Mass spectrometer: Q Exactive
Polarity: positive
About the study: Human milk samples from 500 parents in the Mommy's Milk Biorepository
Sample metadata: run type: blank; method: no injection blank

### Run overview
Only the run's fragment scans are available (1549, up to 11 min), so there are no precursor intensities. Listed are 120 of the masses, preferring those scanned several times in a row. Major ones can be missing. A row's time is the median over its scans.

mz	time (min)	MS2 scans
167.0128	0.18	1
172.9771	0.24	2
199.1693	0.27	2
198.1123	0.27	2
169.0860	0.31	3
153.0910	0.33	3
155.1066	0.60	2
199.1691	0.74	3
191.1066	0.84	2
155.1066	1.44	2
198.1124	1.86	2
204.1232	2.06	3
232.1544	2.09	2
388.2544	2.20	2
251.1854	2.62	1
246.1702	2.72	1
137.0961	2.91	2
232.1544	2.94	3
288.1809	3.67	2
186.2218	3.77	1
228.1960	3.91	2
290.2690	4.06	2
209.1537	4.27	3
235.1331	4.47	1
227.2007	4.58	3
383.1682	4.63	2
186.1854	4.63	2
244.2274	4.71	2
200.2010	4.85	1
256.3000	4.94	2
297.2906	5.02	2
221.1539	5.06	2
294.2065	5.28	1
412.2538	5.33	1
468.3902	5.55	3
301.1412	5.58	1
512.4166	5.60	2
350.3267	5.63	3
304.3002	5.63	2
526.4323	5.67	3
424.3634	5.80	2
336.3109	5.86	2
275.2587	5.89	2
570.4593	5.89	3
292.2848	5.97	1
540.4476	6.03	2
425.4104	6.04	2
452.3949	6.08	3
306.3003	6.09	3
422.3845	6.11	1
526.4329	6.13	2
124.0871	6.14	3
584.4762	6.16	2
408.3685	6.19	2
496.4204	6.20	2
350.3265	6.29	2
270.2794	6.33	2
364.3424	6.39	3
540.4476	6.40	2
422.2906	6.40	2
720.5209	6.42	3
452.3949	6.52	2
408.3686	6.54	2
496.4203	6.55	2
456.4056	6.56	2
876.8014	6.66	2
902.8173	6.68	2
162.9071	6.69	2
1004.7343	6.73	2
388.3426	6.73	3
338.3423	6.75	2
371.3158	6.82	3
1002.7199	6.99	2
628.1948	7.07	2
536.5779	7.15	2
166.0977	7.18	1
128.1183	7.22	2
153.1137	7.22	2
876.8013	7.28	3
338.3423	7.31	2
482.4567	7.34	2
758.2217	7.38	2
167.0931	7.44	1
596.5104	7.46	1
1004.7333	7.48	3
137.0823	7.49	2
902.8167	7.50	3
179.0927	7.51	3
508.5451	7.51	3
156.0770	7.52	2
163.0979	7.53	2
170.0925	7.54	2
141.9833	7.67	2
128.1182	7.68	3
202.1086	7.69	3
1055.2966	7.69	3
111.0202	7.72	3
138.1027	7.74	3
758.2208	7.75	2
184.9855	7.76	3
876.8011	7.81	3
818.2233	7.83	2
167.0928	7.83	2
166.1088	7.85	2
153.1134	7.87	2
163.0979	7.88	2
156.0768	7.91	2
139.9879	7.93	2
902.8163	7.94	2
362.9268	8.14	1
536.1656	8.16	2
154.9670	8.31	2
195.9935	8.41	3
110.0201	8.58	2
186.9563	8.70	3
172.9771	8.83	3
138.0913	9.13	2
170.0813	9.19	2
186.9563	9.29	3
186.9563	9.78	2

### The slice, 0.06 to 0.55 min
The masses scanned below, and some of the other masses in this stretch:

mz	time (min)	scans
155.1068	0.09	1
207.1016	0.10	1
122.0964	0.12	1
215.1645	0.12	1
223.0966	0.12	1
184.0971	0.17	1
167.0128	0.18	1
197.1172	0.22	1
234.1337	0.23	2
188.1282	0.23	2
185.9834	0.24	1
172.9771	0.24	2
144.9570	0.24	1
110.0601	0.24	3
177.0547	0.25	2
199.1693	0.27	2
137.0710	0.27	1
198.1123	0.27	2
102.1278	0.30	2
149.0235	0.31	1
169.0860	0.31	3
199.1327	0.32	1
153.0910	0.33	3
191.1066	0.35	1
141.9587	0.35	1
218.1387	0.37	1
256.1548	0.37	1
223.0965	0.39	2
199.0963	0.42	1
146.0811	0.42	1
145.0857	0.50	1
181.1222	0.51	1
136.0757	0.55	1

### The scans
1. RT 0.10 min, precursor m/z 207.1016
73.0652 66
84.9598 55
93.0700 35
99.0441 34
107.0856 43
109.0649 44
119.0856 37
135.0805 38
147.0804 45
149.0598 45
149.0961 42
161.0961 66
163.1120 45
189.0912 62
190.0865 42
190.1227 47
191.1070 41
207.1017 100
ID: The ion is C12H15O3+. Confidence 0.99.
Fragment ions: 73.0652: C4H9O+; 93.0700: C7H9+; 99.0441: C5H7O2+; 107.0856: C8H11+; 109.0649: C7H9O+ (loss of C5H6O2); 119.0856: C9H11+ (loss of C3H4O3); 135.0805: C9H11O+ (loss of C3H4O2); 147.0804: C10H11O+ (loss of C2H4O2); 149.0598: C9H9O2+ (loss of C3H6O); 149.0961: C10H13O+ (loss of C2H2O2); 161.0961: C11H13O+ (loss of CH2O2); 163.1120: C11H15O+ (loss of CO2); 189.0912: C12H13O2+ (loss of H2O); 207.1017: C12H15O3+ (precursor)

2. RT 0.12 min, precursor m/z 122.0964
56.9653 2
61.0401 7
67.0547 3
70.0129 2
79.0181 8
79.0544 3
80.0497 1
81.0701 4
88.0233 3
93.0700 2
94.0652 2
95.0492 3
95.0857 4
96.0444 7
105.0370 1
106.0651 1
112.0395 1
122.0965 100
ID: Tentative composition C8H12N+. Another ion of the same compound would help confirm this.

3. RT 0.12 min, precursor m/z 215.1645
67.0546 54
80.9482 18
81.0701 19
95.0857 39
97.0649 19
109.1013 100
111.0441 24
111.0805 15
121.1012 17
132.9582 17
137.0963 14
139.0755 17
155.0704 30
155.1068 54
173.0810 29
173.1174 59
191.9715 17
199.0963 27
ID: Ion C12H23O3+, likely [M+H]+ of C12H22O3; structure open. Confidence 0.98.
Fragment ions: 67.0546: C5H7+; 81.0701: C6H9+; 95.0857: C7H11+; 97.0649: C6H9O+; 109.1013: C8H13+; 111.0441: C6H7O2+; 111.0805: C7H11O+; 121.1012: C9H13+; 137.0963: C9H13O+; 155.1068: C9H15O2+ (loss of C3H8O); 173.1174: C9H17O3+ (loss of C3H6)

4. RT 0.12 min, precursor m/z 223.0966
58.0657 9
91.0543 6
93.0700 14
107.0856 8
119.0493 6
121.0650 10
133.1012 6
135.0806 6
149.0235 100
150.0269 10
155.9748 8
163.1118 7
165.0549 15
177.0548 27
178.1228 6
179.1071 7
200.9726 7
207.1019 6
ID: The ion is C12H15O4+. Confidence 1.00.
Fragment ions: 91.0543: C7H7+; 93.0700: C7H9+; 107.0856: C8H11+; 119.0493: C8H7O+; 121.0650: C8H9O+; 133.1012: C10H13+ (loss of C2H2O4); 135.0806: C9H11O+ (loss of C3H4O3); 149.0235: C8H5O3+ (loss of C4H10O); 165.0549: C9H9O3+ (loss of C3H6O); 177.0548: C10H9O3+ (loss of C2H6O); 179.1071: C11H15O2+ (loss of CO2)

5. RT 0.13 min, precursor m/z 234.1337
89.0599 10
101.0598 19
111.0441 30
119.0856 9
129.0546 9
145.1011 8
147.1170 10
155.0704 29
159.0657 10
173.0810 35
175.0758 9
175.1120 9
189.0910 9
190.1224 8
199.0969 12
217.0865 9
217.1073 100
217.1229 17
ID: The ion is C10H20NO5+. Confidence 1.00.
Fragment ions: 89.0599: C4H9O2+; 101.0598: C5H9O2+; 111.0441: C6H7O2+; 119.0856: C9H11+; 129.0546: C6H9O3+; 155.0704: C8H11O3+; 159.0657: C7H11O4+ (loss of C3H9NO); 173.0810: C8H13O4+ (loss of C2H7NO); 199.0969: C10H15O4+ (loss of H2O + NH3); 217.1073: C10H17O5+ (loss of NH3)

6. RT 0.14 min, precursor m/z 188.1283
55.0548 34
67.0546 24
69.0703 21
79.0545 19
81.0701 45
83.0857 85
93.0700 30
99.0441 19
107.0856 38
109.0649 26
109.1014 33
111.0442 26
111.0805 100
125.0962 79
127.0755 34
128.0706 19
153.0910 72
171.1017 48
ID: Ion C9H18NO3+, likely [M+NH4]+ of C9H14O3; structure open. Confidence 0.95.
Fragment ions: 55.0548: C4H7+; 67.0546: C5H7+; 69.0703: C5H9+; 79.0545: C6H7+; 81.0701: C6H9+; 83.0857: C6H11+; 93.0700: C7H9+; 99.0441: C5H7O2+ (loss of C4H11NO); 107.0856: C8H11+; 109.0649: C7H9O+; 109.1014: C8H13+ (loss of CH5NO3); 111.0442: C6H7O2+; 111.0805: C7H11O+ (loss of C2H7NO2); 125.0962: C8H13O+ (loss of CH5NO2); 127.0755: C7H11O2+ (loss of C2H7NO); 153.0910: C9H13O2+ (loss of H2O + NH3); 171.1017: C9H15O3+ (loss of NH3)

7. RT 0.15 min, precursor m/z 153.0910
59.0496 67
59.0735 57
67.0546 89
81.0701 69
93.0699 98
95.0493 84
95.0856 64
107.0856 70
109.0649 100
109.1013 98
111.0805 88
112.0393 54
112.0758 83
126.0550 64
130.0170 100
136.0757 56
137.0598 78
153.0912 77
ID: Precursor loses C2H2O to 111.0805, CO2 to 109.1013, CH2O2 to 107.0856, C2H4O2 to 93.0699. Small ions: 112.0758 C6H10NO+, 111.0805 C7H11O+, 109.1013 C8H13+, 109.0649 C7H9O+, 107.0856 C8H11+, 95.0856 C7H11+, 95.0493 C6H7O+, 93.0699 C7H9+, 81.0701 C6H9+, 67.0546 C5H7+, 59.0496 C3H7O+.

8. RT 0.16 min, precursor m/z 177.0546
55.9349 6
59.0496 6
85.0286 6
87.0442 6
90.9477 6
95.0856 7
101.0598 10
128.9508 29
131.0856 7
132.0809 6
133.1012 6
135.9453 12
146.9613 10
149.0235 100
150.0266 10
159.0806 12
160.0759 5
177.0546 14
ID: Tentative composition C10H9O3+. May be an in-source fragment. Confidence 0.80.
Fragment ions: 85.0286: C4H5O2+ (loss of C6H4O); 149.0235: C8H5O3+ (loss of C2H4); 177.0546: C10H9O3+ (precursor)

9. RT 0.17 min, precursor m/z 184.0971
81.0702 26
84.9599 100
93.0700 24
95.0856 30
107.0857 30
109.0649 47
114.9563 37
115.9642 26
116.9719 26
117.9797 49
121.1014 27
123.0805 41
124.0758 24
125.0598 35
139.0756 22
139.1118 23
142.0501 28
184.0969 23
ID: Tentative composition C9H14NO3+. Confidence 0.83.
Fragment ions: 81.0702: C6H9+; 93.0700: C7H9+ (loss of C2H5NO3); 95.0856: C7H11+ (loss of C2H3NO3); 107.0857: C8H11+ (loss of CH3NO3); 109.0649: C7H9O+ (loss of C2H5NO2); 123.0805: C8H11O+ (loss of CH3NO2); 124.0758: C7H10NO+ (loss of C2H4O2); 125.0598: C7H9O2+ (loss of C2H5NO); 139.0756: C8H11O2+ (loss of CH3NO); 142.0501: C6H8NO3+ (loss of C3H6); 184.0969: C9H14NO3+ (precursor)

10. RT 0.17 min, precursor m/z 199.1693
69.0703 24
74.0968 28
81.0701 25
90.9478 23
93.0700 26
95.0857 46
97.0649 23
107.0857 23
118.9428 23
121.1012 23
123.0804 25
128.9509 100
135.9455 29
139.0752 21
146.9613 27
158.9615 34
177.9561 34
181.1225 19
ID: Ion C12H23O2+, likely [M+H]+ of C12H22O2; structure open. Much of the strong signal is not assigned to this ion.

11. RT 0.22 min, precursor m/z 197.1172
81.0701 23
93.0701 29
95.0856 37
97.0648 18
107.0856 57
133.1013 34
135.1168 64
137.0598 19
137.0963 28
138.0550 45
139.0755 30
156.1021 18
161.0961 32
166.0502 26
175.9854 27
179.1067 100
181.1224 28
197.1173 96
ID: The ion is C11H17O3+. Confidence 1.00.
Fragment ions: 81.0701: C6H9+; 93.0701: C7H9+; 95.0856: C7H11+; 97.0648: C6H9O+; 107.0856: C8H11+ (loss of C3H6O3); 133.1013: C10H13+ (loss of CH2O2 + H2O); 135.1168: C10H15+ (loss of CH2O3); 137.0598: C8H9O2+ (loss of C3H8O); 137.0963: C9H13O+ (loss of C2H4O2); 139.0755: C8H11O2+ (loss of C3H6O); 161.0961: C11H13O+ (loss of 2 H2O); 179.1067: C11H15O2+ (loss of H2O); 197.1173: C11H17O3+ (precursor)

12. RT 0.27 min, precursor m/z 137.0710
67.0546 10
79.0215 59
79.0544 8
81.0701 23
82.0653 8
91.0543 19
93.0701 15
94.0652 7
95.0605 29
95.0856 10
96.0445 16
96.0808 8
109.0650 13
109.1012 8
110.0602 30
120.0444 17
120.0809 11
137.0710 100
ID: The ion is C7H9N2O+. Confidence 1.00.
Fragment ions: 67.0546: C5H7+ (loss of C2H2N2O); 79.0544: C6H7+ (loss of CH2N2O); 81.0701: C6H9+ (loss of CN2O); 82.0653: C5H8N+ (loss of C2HNO); 94.0652: C6H8N+ (loss of HNCO); 95.0605: C5H7N2+ (loss of C2H2O); 96.0445: C5H6NO+ (loss of C2H3N); 110.0602: C6H8NO+ (loss of HCN); 120.0444: C7H6NO+ (loss of NH3); 137.0710: C7H9N2O+ (precursor)

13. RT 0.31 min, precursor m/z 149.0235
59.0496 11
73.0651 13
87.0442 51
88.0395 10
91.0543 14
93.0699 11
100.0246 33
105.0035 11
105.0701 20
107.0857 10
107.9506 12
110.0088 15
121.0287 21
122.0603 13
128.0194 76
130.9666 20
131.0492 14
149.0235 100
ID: Tentative composition C8H5O3+. May be an in-source fragment.

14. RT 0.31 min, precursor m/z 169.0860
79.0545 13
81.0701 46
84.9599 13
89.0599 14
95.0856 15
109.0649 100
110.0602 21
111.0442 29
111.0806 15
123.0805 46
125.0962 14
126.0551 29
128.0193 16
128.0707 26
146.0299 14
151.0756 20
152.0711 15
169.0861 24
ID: Ion C9H13O3+, likely [M+H]+ of C9H12O3; structure open. Confidence 0.86.
Structure candidates for C9H12O3 [M+H]+, most likely first: 3-methyl-2-(3-oxobutyl)-2H-furan-5-one, CC(=O)CCC1OC(=O)C=C1C (8%); CC(=O)CCC1=C(C)COC1=O (in silico) (4%); other (88%)
Fragment ions: 79.0545: C6H7+ (loss of C3H6O3); 81.0701: C6H9+ (loss of C3H4O3); 89.0599: C4H9O2+ (loss of C5H4O); 95.0856: C7H11+ (loss of C2H2O3); 109.0649: C7H9O+ (loss of C2H4O2); 111.0442: C6H7O2+ (loss of C3H6O); 111.0806: C7H11O+ (loss of C2H2O2); 123.0805: C8H11O+ (loss of CH2O2); 125.0962: C8H13O+ (loss of CO2); 151.0756: C9H11O2+ (loss of H2O); 169.0861: C9H13O3+ (precursor)

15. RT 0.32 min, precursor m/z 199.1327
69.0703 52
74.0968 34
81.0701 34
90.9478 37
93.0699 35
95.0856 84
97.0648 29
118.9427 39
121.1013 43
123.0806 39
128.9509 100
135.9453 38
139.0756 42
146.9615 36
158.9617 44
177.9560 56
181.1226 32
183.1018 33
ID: Tentative composition C11H19O3+. Confidence 0.81.
Fragment ions: 69.0703: C5H9+; 81.0701: C6H9+; 93.0699: C7H9+; 95.0856: C7H11+; 97.0648: C6H9O+; 121.1013: C9H13+ (loss of C2H6O3); 123.0806: C8H11O+ (loss of C3H8O2); 139.0756: C8H11O2+ (loss of C3H8O); 181.1226: C11H17O2+ (loss of H2O); 183.1018: C10H15O3+ (loss of CH4)

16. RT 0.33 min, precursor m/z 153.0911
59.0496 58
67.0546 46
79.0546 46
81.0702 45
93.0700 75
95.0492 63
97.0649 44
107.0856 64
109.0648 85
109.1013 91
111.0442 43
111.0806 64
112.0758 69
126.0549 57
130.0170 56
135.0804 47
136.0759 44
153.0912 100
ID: Ion C9H13O2+, likely [M+H]+ of C9H12O2; structure open. Confidence 0.78.
Fragment ions: 59.0496: C3H7O+ (loss of C6H6O); 67.0546: C5H7+ (loss of C4H6O2); 79.0546: C6H7+ (loss of C3H6O2); 81.0702: C6H9+ (loss of C3H4O2); 93.0700: C7H9+ (loss of C2H4O2); 95.0492: C6H7O+ (loss of C3H6O); 97.0649: C6H9O+ (loss of C3H4O); 107.0856: C8H11+ (loss of CH2O2); 109.0648: C7H9O+ (loss of C2H4O); 109.1013: C8H13+ (loss of CO2); 111.0442: C6H7O2+ (loss of C3H6); 111.0806: C7H11O+ (loss of C2H2O); 135.0804: C9H11O+ (loss of H2O); 153.0912: C9H13O2+ (precursor)

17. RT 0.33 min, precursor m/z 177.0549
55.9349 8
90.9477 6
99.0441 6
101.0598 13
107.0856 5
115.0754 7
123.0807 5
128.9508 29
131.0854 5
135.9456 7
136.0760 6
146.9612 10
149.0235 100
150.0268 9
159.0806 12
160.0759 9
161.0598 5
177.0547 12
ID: Tentative composition C10H9O3+. May be an in-source fragment. Confidence 0.88.
Fragment ions: 149.0235: C8H5O3+ (loss of C2H4); 177.0547: C10H9O3+ (precursor)

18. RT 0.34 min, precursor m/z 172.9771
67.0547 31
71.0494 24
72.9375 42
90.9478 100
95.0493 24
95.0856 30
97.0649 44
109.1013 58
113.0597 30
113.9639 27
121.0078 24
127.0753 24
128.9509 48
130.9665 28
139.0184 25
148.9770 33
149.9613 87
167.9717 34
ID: Probably not a sample metabolite as such: iron adduct ion, FeC4H7NO3+. Confidence 0.94.

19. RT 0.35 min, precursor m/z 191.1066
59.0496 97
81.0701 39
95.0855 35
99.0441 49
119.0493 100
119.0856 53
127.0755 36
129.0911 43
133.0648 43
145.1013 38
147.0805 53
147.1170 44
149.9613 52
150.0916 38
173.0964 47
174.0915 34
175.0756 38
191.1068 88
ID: The ion is C12H15O2+. Confidence 0.97.
Fragment ions: 59.0496: C3H7O+; 81.0701: C6H9+; 95.0855: C7H11+ (loss of C5H4O2); 99.0441: C5H7O2+ (loss of C7H8); 119.0493: C8H7O+ (loss of C4H8O); 119.0856: C9H11+ (loss of C3H4O2); 127.0755: C7H11O2+ (loss of C5H4); 133.0648: C9H9O+ (loss of C3H6O); 145.1013: C11H13+ (loss of CH2O2); 147.0805: C10H11O+ (loss of C2H4O); 147.1170: C11H15+ (loss of CO2); 173.0964: C12H13O+ (loss of H2O); 175.0756: C11H11O2+ (loss of CH4); 191.1068: C12H15O2+ (precursor)

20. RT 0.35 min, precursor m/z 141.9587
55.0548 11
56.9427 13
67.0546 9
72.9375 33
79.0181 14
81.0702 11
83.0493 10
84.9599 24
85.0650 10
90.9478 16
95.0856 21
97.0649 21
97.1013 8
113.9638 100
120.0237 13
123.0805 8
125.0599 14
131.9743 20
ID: Probably not a sample metabolite as such: iron adduct ion, FeC3H4NO2+. Confidence 0.97.

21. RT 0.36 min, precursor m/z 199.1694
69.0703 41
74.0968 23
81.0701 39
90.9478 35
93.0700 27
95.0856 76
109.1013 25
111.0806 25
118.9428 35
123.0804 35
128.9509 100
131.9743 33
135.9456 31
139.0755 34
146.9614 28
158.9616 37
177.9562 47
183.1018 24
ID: Tentative composition C12H23O2+. Much of the strong signal is not assigned to this ion.

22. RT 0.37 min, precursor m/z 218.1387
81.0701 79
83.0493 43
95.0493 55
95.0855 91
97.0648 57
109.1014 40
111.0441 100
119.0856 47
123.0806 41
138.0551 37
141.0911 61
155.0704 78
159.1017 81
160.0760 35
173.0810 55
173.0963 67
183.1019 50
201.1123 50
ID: The ion is C10H20NO4+. Confidence 1.00.
Fragment ions: 81.0701: C6H9+; 83.0493: C5H7O+; 95.0493: C6H7O+; 95.0855: C7H11+; 97.0648: C6H9O+; 109.1014: C8H13+; 111.0441: C6H7O2+; 119.0856: C9H11+; 123.0806: C8H11O+; 141.0911: C8H13O2+ (loss of C2H7NO2); 155.0704: C8H11O3+; 159.1017: C8H15O3+ (loss of C2H5NO); 173.0810: C8H13O4+ (loss of C2H7N); 183.1019: C10H15O3+ (loss of H2O + NH3); 201.1123: C10H17O4+ (loss of NH3)

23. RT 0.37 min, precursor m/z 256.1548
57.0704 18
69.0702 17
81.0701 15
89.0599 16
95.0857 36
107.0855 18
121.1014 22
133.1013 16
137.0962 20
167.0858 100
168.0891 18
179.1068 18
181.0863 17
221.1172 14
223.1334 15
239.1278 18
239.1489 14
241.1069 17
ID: Tentative composition C13H22NO4+. Confidence 0.62.
Structure candidates for C13H18O4 [M+NH4]+, most likely first: CC12CCC3C(C1)C(C(=O)O2)C(=O)OC3(C)C (10%); other (90%)
Fragment ions: 57.0704: C4H9+; 69.0702: C5H9+; 81.0701: C6H9+; 89.0599: C4H9O2+; 95.0857: C7H11+; 107.0855: C8H11+; 121.1014: C9H13+; 133.1013: C10H13+; 137.0962: C9H13O+; 167.0858: C13H11+; 179.1068: C11H15O2+ (loss of C2H7NO2); 181.0863: C10H13O3+ (loss of C3H9NO); 221.1172: C13H17O3+ (loss of H2O + NH3); 239.1278: C13H19O4+ (loss of NH3)

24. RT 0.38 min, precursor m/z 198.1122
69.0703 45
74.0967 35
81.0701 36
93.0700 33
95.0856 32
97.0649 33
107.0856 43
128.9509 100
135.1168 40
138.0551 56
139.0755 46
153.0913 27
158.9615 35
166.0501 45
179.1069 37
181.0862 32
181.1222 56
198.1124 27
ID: Tentative composition C10H16NO3+. Confidence 0.88.
Fragment ions: 69.0703: C5H9+; 81.0701: C6H9+; 93.0700: C7H9+; 95.0856: C7H11+; 97.0649: C6H9O+; 107.0856: C8H11+ (loss of C2H5NO3); 139.0755: C8H11O2+ (loss of C2H5NO); 153.0913: C9H13O2+ (loss of CH3NO); 181.0862: C10H13O3+ (loss of NH3); 198.1124: C10H16NO3+ (precursor)

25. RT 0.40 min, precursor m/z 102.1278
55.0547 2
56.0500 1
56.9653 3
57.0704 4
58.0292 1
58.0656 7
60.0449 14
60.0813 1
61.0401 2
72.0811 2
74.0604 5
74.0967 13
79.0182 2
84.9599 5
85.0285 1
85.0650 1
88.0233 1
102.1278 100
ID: The ion is C6H16N+.

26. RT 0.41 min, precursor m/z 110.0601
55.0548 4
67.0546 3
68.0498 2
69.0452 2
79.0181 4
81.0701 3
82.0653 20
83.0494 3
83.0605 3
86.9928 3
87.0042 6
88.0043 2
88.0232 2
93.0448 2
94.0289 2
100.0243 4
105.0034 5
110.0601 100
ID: Tentative composition C6H8NO+. This scan alone may not settle the call. Confidence 0.76.
Fragment ions: 55.0548: C4H7+ (loss of C2HNO); 67.0546: C5H7+ (loss of HNCO); 68.0498: C4H6N+ (loss of C2H2O); 79.0181: C5H3O+ (loss of CH5N); 82.0653: C5H8N+ (loss of CO); 83.0494: C5H7O+ (loss of HCN); 94.0289: C5H4NO+ (loss of CH4); 110.0601: C6H8NO+ (precursor)

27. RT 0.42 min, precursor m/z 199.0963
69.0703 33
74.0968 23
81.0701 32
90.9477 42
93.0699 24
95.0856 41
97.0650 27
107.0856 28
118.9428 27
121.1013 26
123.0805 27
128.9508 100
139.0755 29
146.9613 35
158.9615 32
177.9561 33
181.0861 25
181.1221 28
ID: Tentative composition C10H15O4+. This spectrum alone may not be enough to confirm it.

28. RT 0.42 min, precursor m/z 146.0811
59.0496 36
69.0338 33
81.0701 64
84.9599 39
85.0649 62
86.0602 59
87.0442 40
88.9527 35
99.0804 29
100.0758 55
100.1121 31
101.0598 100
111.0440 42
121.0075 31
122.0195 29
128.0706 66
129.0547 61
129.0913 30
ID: Ion C6H12NO3+, likely [M+H]+ of C6H11NO3; structure open. Confidence 0.84.
Fragment ions: 59.0496: C3H7O+ (loss of C3H5NO2); 69.0338: C4H5O+ (loss of C2H7NO2); 85.0649: C5H9O+ (loss of CH3NO2); 86.0602: C4H8NO+ (loss of C2H4O2); 87.0442: C4H7O2+ (loss of C2H5NO); 100.0758: C5H10NO+ (loss of CH2O2); 101.0598: C5H9O2+ (loss of CH3NO); 111.0440: C6H7O2+ (loss of H2O + NH3); 128.0706: C6H10NO2+ (loss of H2O); 129.0547: C6H9O3+ (loss of NH3)

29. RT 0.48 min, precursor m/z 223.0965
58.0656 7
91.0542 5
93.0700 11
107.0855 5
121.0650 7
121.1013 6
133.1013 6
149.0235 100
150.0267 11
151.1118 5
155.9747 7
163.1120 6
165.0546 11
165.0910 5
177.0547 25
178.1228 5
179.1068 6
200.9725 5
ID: [M+H]+ of C12H14O4, probably Diethyl phthalate, CCOC(=O)c1ccccc1C(=O)OCC. Confidence 0.77.
Structure candidates for C12H14O4 [M+H]+, most likely first: Diethyl phthalate, CCOC(=O)c1ccccc1C(=O)OCC (77%); other (23%)
Fragment ions: 91.0542: C7H7+; 93.0700: C7H9+; 107.0855: C8H11+; 121.0650: C8H9O+; 121.1013: C9H13+; 133.1013: C10H13+ (loss of C2H2O4); 149.0235: C8H5O3+ (loss of C4H10O); 151.1118: C10H15O+ (loss of C2O3); 165.0546: C9H9O3+ (loss of C3H6O); 165.0910: C10H13O2+ (loss of C2H2O2); 177.0547: C10H9O3+ (loss of C2H6O); 179.1068: C11H15O2+ (loss of CO2)

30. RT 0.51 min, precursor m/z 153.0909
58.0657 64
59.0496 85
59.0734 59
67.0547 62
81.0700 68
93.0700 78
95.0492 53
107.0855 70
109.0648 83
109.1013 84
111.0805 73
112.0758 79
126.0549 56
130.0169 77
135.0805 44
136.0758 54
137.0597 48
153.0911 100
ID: Ion C9H13O2+, likely [M+H]+ of C9H12O2; structure open. Confidence 0.78.
Fragment ions: 59.0496: C3H7O+ (loss of C6H6O); 67.0547: C5H7+ (loss of C4H6O2); 81.0700: C6H9+ (loss of C3H4O2); 93.0700: C7H9+ (loss of C2H4O2); 95.0492: C6H7O+ (loss of C3H6O); 107.0855: C8H11+ (loss of CH2O2); 109.0648: C7H9O+ (loss of C2H4O); 109.1013: C8H13+ (loss of CO2); 111.0805: C7H11O+ (loss of C2H2O); 135.0805: C9H11O+ (loss of H2O); 137.0597: C8H9O2+ (loss of CH4); 153.0911: C9H13O2+ (precursor)

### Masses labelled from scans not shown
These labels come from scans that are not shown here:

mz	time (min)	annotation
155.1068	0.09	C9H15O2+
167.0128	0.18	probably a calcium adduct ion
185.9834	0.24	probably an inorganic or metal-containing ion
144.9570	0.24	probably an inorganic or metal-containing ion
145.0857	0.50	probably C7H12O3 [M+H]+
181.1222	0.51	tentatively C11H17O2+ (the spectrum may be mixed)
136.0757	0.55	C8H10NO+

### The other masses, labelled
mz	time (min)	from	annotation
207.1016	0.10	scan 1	C12H15O3+
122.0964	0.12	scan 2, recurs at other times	tentatively C8H12N+ (perhaps background, or a peak's tail)
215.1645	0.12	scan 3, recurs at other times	probably C12H22O3 [M+H]+ (perhaps background, or a peak's tail)
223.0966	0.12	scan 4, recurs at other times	C12H15O4+ (perhaps background, or a peak's tail)
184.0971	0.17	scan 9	tentatively C9H14NO3+
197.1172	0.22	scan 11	C11H17O3+
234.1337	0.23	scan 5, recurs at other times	C10H20NO5+ (perhaps background, or a peak's tail)
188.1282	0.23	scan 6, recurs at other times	probably C9H14O3 [M+NH4]+ (perhaps background, or a peak's tail)
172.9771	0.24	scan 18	probably an iron adduct ion
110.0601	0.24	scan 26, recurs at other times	tentatively C6H8NO+ (perhaps background, or a peak's tail)
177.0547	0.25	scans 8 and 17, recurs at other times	tentatively C10H9O3+ (perhaps background, or a peak's tail)
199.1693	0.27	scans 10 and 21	probably C12H22O2 [M+H]+ (the spectrum may be mixed)
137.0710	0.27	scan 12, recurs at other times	C7H9N2O+ (perhaps background, or a peak's tail)
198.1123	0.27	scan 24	tentatively C10H16NO3+
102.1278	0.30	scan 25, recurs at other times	probably C6H16N+ (perhaps background, or a peak's tail)
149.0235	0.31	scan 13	tentatively C8H5O3+
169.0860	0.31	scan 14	probably C9H12O3 [M+H]+
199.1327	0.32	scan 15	tentatively C11H19O3+
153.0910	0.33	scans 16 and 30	probably C9H12O2 [M+H]+
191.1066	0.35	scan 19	C12H15O2+
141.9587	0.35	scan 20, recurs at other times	probably an iron adduct ion (perhaps background, or a peak's tail)
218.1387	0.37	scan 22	C10H20NO4+
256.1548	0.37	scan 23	tentatively C13H22NO4+
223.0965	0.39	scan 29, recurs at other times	likely Diethyl phthalate, C12H14O4 [M+H]+, usually a lab contaminant (perhaps background, or a peak's tail)
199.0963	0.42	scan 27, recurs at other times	tentatively C10H15O4+ (perhaps background, or a peak's tail)
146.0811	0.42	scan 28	probably C6H11NO3 [M+H]+